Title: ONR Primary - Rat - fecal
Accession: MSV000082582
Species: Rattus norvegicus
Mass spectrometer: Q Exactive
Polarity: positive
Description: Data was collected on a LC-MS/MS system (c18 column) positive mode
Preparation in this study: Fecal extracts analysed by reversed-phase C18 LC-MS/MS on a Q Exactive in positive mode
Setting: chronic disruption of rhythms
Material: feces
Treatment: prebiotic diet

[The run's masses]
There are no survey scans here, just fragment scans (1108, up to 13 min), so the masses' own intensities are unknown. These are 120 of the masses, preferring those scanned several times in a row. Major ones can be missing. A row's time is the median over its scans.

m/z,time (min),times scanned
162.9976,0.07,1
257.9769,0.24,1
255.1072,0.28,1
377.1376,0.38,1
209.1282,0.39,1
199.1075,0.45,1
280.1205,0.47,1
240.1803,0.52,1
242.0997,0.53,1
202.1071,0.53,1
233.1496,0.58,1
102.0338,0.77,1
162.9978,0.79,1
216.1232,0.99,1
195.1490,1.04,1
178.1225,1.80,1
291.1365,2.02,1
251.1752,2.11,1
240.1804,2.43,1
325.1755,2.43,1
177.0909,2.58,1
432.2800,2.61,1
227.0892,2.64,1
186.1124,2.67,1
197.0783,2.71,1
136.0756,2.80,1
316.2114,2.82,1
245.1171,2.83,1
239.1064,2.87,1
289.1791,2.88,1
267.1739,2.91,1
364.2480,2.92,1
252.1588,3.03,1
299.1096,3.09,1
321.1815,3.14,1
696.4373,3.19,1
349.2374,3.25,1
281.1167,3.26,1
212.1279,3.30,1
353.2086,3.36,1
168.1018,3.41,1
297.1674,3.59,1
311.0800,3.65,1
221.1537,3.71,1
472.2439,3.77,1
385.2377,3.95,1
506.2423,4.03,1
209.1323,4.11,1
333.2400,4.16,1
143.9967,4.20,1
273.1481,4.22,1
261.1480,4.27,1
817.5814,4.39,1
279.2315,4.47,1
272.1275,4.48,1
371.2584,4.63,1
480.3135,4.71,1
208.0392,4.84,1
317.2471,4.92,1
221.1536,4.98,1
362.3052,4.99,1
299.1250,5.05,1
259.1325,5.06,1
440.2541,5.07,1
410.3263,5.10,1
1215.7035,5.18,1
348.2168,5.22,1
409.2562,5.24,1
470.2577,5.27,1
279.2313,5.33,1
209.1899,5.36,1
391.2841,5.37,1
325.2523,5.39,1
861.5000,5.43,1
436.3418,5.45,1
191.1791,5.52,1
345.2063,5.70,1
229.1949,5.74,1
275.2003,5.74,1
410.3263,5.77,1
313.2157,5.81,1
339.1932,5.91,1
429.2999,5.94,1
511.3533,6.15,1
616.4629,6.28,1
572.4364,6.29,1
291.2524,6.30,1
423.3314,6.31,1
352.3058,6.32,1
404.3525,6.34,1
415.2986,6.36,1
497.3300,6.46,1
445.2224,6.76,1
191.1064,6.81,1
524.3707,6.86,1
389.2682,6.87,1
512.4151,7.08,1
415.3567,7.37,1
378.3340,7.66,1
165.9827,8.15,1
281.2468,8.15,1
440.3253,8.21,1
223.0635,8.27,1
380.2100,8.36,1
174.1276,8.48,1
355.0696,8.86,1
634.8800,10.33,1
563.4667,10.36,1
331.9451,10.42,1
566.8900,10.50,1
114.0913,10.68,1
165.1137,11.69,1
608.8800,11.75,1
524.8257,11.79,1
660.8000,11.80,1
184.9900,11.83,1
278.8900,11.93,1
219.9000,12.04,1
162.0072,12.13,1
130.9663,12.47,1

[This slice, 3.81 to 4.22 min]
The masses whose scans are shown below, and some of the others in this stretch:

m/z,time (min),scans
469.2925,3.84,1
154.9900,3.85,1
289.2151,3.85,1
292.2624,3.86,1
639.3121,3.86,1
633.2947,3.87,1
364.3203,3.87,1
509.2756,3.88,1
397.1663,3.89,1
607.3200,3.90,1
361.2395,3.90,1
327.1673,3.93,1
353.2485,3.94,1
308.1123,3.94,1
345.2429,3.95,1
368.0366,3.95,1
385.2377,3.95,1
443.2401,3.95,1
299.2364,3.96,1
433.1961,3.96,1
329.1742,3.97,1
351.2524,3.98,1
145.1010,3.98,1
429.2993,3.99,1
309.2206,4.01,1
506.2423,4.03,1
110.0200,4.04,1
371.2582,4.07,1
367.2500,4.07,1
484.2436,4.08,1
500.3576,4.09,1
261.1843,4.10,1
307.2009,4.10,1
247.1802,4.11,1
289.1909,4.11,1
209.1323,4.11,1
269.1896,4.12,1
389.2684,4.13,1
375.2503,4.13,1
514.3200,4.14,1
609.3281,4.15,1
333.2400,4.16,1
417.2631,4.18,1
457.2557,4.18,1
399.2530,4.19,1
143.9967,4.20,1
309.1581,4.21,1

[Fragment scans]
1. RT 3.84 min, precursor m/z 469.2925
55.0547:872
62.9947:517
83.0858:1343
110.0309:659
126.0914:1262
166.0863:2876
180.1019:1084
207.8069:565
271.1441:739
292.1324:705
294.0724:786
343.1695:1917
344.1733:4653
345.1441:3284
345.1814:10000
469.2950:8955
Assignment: The ion is C27H42NaO5+. This ion alone may not settle the call. Some main peaks are unassigned, so the spectrum may be mixed.

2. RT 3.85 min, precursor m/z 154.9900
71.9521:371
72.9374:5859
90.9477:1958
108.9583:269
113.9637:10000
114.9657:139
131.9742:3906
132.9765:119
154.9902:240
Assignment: Reads as inorganic or metal-containing ion. Estimated probability 0.80.

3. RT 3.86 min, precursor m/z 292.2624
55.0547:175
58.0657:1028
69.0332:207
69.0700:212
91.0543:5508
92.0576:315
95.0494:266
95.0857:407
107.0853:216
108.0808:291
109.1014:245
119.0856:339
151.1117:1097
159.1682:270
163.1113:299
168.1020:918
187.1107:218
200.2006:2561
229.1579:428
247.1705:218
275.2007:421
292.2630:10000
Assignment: C19H34NO+; most likely C19H34NO as [M]+. No structure assigned. Estimated probability 0.83.
Possible structures for C19H34NO [M]+ (probability):
- C[N+](C)(CCCCCCCCCCO)Cc1ccccc1 (in silico) (0.17)
- not listed (0.83)
Assigned peaks:
- 292.2630 C19H34NO+ precursor
- 200.2006 C12H26NO+ loss of C7H8
- 163.1113 C11H15O+
- 151.1117 C10H15O+
- 119.0856 C9H11+
- 109.1014 C8H13+
- 108.0808 C7H10N+
- 95.0857 C7H11+
- 95.0494 C6H7O+
- 91.0543 C7H7+
- 58.0657 C3H8N+

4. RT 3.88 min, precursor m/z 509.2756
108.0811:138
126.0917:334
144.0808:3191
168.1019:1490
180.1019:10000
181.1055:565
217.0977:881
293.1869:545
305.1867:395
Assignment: By mass alone: 144.0808 C10H10N+. Formula candidates: C28H37N4O5+ 0.26. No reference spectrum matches.

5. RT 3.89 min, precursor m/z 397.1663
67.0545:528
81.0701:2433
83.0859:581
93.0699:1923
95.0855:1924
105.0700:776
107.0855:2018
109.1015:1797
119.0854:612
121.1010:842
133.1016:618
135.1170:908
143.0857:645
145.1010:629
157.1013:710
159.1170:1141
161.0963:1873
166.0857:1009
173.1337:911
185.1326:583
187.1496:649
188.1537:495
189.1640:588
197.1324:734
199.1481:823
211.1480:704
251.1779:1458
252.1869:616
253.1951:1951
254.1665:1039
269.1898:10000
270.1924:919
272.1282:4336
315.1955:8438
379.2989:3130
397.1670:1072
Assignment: Tentative composition C23H25O6+. This scan alone may not settle the call.

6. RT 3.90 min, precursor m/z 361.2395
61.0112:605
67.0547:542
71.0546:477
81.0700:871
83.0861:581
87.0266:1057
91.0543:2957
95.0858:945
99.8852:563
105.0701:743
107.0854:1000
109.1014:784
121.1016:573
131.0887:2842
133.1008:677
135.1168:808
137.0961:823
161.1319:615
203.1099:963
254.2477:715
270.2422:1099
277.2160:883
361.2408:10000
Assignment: By mass alone: 137.0961 C9H13O+, 135.1168 C10H15+, 133.1008 C10H13+, 121.1016 C9H13+, 109.1014 C8H13+, 107.0854 C8H11+, 105.0701 C8H9+, 95.0858 C7H11+, 91.0543 C7H7+, 83.0861 C6H11+, 81.0700 C6H9+, 67.0547 C5H7+. Commonly read as 91.0543 (benzyl or tropylium), though other structures fit. Formula: undetermined. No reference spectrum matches.

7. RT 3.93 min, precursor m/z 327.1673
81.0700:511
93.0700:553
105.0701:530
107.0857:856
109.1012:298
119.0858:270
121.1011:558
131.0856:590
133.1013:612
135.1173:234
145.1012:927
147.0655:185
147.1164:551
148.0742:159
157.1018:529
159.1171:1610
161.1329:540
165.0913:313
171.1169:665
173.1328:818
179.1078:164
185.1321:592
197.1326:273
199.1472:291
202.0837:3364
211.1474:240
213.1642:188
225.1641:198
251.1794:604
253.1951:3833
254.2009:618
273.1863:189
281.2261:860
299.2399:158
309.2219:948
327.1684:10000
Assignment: By mass alone: 173.1328 C13H17+, 171.1169 C13H15+, 161.1329 C12H17+, 159.1171 C12H15+, 157.1018 C12H13+, 147.1164 C11H15+, 145.1012 C11H13+, 135.1173 C10H15+, 133.1013 C10H13+, 131.0856 C10H11+, 121.1011 C9H13+, 119.0858 C9H11+, 109.1012 C8H13+, 107.0857 C8H11+, 105.0701 C8H9+, 93.0700 C7H9+, 81.0700 C6H9+. Formula: undetermined. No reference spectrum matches.

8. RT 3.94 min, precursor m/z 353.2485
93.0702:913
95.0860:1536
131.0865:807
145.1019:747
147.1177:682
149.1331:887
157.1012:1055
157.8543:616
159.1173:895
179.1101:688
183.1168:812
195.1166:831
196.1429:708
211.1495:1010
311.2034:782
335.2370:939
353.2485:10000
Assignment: Tentative composition C24H33O2+. Estimated probability 0.50.
Assigned peaks:
- 353.2485 C24H33O2+ precursor
- 335.2370 C24H31O+ loss of H2O
- 195.1166 C15H15+
- 183.1168 C14H15+
- 159.1173 C12H15+
- 157.1012 C12H13+
- 149.1331 C11H17+
- 147.1177 C11H15+
- 145.1019 C11H13+
- 131.0865 C10H11+
- 95.0860 C7H11+
- 93.0702 C7H9+

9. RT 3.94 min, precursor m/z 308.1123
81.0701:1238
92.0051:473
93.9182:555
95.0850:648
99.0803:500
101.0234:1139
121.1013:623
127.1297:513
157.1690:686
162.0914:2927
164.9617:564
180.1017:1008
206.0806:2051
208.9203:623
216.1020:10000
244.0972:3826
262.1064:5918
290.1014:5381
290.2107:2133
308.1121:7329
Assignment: C15H18NO6+; most likely C15H17NO6 as [M+H]+. No structure assigned. Estimated probability 0.85.
Assigned peaks:
- 308.1121 C15H18NO6+ precursor
- 290.1014 C15H16NO5+ loss of H2O
- 244.0972 C14H14NO3+ loss of CH2O2 + H2O
- 216.1020 C13H14NO2+ loss of C2H4O4
- 206.0806 C11H12NO3+
- 180.1017 C10H14NO2+
- 162.0914 C10H12NO+
- 121.1013 C9H13+
- 101.0234 C4H5O3+
- 99.0803 C6H11O+
- 95.0850 C7H11+
- 81.0701 C6H9+

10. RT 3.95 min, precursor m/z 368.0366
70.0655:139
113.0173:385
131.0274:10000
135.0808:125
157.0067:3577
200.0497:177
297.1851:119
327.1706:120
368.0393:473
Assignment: Likely 5'-hydroxymethyl-5'-desmethylmeloxicam, CN1C(C(=O)Nc2ncc(CO)s2)=C(O)c2ccccc2S1(=O)=O (C14H13N3O5S2, [M+H]+). Estimated probability 0.70. Likely class: Benzothiazines.
Possible structures for C14H13N3O5S2 [M+H]+ (probability):
- 5'-hydroxymethyl-5'-desmethylmeloxicam, CN1C(C(=O)Nc2ncc(CO)s2)=C(O)c2ccccc2S1(=O)=O (0.70)
- Cc1cnc(N(O)C(=O)C2=C(O)c3ccccc3S(=O)(=O)N2C)s1 (0.04)
- not listed (0.26)
Assigned peaks:
- 368.0393 C14H14N3O5S2+ precursor
- 157.0067 C5H5N2O2S+ from *C(=O)Nc1ncc(CO)s1
- 131.0274 C4H7N2OS+ from *Nc1ncc(CO)s1

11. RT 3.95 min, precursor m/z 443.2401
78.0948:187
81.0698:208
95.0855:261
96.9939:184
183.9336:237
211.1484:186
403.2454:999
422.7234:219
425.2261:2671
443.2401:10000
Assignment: Tentative composition C24H36NaO6+. This scan alone may not settle the call.

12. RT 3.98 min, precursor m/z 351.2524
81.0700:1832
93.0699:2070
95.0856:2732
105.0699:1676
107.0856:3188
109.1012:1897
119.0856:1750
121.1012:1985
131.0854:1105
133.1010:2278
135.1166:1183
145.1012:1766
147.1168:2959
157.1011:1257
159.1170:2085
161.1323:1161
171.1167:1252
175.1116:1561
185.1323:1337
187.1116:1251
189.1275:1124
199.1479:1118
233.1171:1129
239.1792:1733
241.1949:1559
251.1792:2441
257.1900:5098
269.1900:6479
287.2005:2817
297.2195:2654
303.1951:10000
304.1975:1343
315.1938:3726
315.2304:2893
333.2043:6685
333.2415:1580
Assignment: Tentative composition C21H35O4+. Estimated probability 0.57.
Possible structures for C21H34O4 [M+H]+ (probability):
- 3alpha,20alpha,21-Trihydroxy-5beta-pregnane-11-one, CC12CC(=O)C3C(CCC4CC(O)CCC43C)C1CCC2C(O)CO (0.13)
- Pregnanetriolone, CC(O)C1(O)CCC2C3CCC4CC(O)CCC4(C)C3C(=O)CC21C (0.06)
- not listed (0.81)
Assigned peaks:
- 333.2415 C21H33O3+ loss of H2O
- 303.1951 C19H27O3+
- 287.2005 C19H27O2+
- 269.1900 C19H25O+
- 257.1900 C18H25O+
- 251.1792 C19H23+
- 241.1949 C18H25+
- 239.1792 C18H23+
- 189.1275 C13H17O+
- 187.1116 C13H15O+
- 185.1323 C14H17+
- 175.1116 C12H15O+
- 171.1167 C13H15+
- 161.1323 C12H17+
- 159.1170 C12H15+
- 157.1011 C12H13+
- 147.1168 C11H15+
- 145.1012 C11H13+
- 135.1166 C10H15+
- 133.1010 C10H13+
- 131.0854 C10H11+
- 121.1012 C9H13+
- 119.0856 C9H11+
- 109.1012 C8H13+
- 107.0856 C8H11+
- 105.0699 C8H9+
- 95.0856 C7H11+
- 93.0699 C7H9+
- 81.0700 C6H9+

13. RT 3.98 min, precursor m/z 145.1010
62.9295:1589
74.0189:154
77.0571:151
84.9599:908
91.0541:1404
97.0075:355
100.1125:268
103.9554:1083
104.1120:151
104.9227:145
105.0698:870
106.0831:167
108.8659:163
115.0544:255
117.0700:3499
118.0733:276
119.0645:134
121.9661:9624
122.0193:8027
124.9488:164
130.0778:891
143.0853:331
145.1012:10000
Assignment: The ion is C11H13+. This scan alone may not settle the call. Some main peaks are unassigned, so the spectrum may be mixed.

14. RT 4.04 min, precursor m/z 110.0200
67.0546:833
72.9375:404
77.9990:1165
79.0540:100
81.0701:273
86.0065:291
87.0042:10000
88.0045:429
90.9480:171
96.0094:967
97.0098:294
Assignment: Reads as inorganic or metal-containing ion. This scan alone may not settle the call. Estimated probability 0.90.

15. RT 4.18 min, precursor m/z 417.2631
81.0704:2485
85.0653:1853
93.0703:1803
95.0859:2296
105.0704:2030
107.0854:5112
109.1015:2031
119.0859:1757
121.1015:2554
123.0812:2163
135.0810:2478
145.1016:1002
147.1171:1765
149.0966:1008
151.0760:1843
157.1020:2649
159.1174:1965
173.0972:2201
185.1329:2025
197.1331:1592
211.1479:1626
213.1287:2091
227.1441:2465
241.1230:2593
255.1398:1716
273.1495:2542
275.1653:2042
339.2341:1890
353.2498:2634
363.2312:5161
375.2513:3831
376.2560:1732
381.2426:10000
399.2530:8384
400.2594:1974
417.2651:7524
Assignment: The ion is C25H37O5+. Estimated probability 1.00. Likely class: Prenol lipids.
Assigned peaks:
- 417.2651 C25H37O5+ precursor
- 400.2594 C25H36O4+•
- 399.2530 C25H35O4+ loss of H2O
- 381.2426 C25H33O3+ loss of 2 H2O
- 363.2312 C25H31O2+ loss of 3 H2O
- 275.1653 C17H23O3+
- 273.1495 C17H21O3+
- 241.1230 C16H17O2+
- 227.1441 C16H19O+
- 211.1479 C16H19+
- 197.1331 C15H17+
- 185.1329 C14H17+
- 159.1174 C12H15+
- 157.1020 C12H13+
- 151.0760 C9H11O2+
- 149.0966 C10H13O+
- 147.1171 C11H15+
- 145.1016 C11H13+
- 135.0810 C9H11O+
- 123.0812 C8H11O+
- 121.1015 C9H13+
- 119.0859 C9H11+
- 109.1015 C8H13+
- 107.0854 C8H11+
- 105.0704 C8H9+
- 95.0859 C7H11+
- 93.0703 C7H9+
- 85.0653 C5H9O+
- 81.0704 C6H9+

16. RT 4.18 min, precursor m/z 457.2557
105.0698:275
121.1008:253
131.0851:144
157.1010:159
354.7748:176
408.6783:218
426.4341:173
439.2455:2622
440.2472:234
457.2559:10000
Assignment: The ion is C25H38NaO6+. Estimated probability 0.97.
Assigned peaks:
- 457.2559 C25H38NaO6+ precursor
- 439.2455 C25H36NaO5+ loss of H2O
- 157.1010 C12H13+
- 131.0851 C10H11+
- 121.1008 C9H13+
- 105.0698 C8H9+

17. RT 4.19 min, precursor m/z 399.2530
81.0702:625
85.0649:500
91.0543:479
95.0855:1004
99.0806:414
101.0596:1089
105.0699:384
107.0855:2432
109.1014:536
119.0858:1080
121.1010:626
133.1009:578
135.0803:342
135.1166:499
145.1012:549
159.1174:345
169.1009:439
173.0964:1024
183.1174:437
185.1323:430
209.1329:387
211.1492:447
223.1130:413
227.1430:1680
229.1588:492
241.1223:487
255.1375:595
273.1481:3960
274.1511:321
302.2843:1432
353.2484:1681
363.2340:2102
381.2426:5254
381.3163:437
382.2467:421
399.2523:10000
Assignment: The ion is C25H35O4+. Estimated probability 1.00. Likely class: Prenol lipids.
Assigned peaks:
- 399.2523 C25H35O4+ precursor
- 381.2426 C25H33O3+ loss of H2O
- 353.2484 C24H33O2+ loss of CH2O2
- 273.1481 C17H21O3+
- 255.1375 C17H19O2+
- 241.1223 C16H17O2+
- 229.1588 C16H21O+
- 227.1430 C16H19O+
- 211.1492 C16H19+
- 209.1329 C16H17+
- 185.1323 C14H17+
- 183.1174 C14H15+
- 173.0964 C12H13O+
- 169.1009 C13H13+
- 159.1174 C12H15+
- 145.1012 C11H13+
- 135.1166 C10H15+
- 135.0803 C9H11O+
- 133.1009 C10H13+
- 121.1010 C9H13+
- 119.0858 C9H11+
- 109.1014 C8H13+
- 107.0855 C8H11+
- 105.0699 C8H9+
- 101.0596 C5H9O2+
- 99.0806 C6H11O+
- 95.0855 C7H11+
- 91.0543 C7H7+
- 85.0649 C5H9O+
- 81.0702 C6H9+

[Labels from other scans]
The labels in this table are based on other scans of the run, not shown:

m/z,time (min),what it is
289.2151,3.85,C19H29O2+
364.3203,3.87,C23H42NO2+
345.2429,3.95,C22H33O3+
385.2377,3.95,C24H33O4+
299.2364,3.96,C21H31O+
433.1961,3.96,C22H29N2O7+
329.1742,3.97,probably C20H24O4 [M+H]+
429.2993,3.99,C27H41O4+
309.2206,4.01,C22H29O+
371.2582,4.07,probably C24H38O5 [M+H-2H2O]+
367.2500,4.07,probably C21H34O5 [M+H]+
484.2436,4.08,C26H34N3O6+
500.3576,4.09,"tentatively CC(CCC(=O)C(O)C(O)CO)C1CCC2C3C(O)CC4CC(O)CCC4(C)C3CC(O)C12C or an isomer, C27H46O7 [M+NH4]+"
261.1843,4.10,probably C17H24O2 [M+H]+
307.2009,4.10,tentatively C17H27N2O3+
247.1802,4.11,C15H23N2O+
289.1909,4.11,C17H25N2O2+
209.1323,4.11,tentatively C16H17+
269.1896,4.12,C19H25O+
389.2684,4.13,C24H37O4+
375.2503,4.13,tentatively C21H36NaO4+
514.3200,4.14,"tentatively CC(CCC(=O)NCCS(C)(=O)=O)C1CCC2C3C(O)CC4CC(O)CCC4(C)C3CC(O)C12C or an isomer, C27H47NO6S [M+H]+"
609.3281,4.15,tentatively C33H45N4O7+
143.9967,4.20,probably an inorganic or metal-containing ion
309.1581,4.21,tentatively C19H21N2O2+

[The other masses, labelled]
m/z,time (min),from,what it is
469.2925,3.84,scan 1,probably C27H42NaO5+ (the spectrum may be mixed)
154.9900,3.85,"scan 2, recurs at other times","probably an inorganic or metal-containing ion (perhaps background, or a peak's tail)"
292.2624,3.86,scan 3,probably C19H34NO [M]+
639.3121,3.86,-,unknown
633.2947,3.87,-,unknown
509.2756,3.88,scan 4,unknown
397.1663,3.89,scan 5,tentatively C23H25O6+
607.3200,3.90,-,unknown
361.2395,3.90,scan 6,unknown
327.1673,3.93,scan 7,unknown
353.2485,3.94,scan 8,tentatively C24H33O2+
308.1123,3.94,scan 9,probably C15H17NO6 [M+H]+
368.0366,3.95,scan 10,"likely 5'-hydroxymethyl-5'-desmethylmeloxicam, C14H13N3O5S2 [M+H]+"
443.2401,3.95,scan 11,tentatively C24H36NaO6+
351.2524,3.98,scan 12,tentatively C21H35O4+
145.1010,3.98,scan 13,probably C11H13+ (the spectrum may be mixed)
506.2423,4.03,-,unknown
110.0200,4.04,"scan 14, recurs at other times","probably an inorganic or metal-containing ion (perhaps background, or a peak's tail)"
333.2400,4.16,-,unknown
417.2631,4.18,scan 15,C25H37O5+
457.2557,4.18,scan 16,C25H38NaO6+
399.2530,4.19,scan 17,C25H35O4+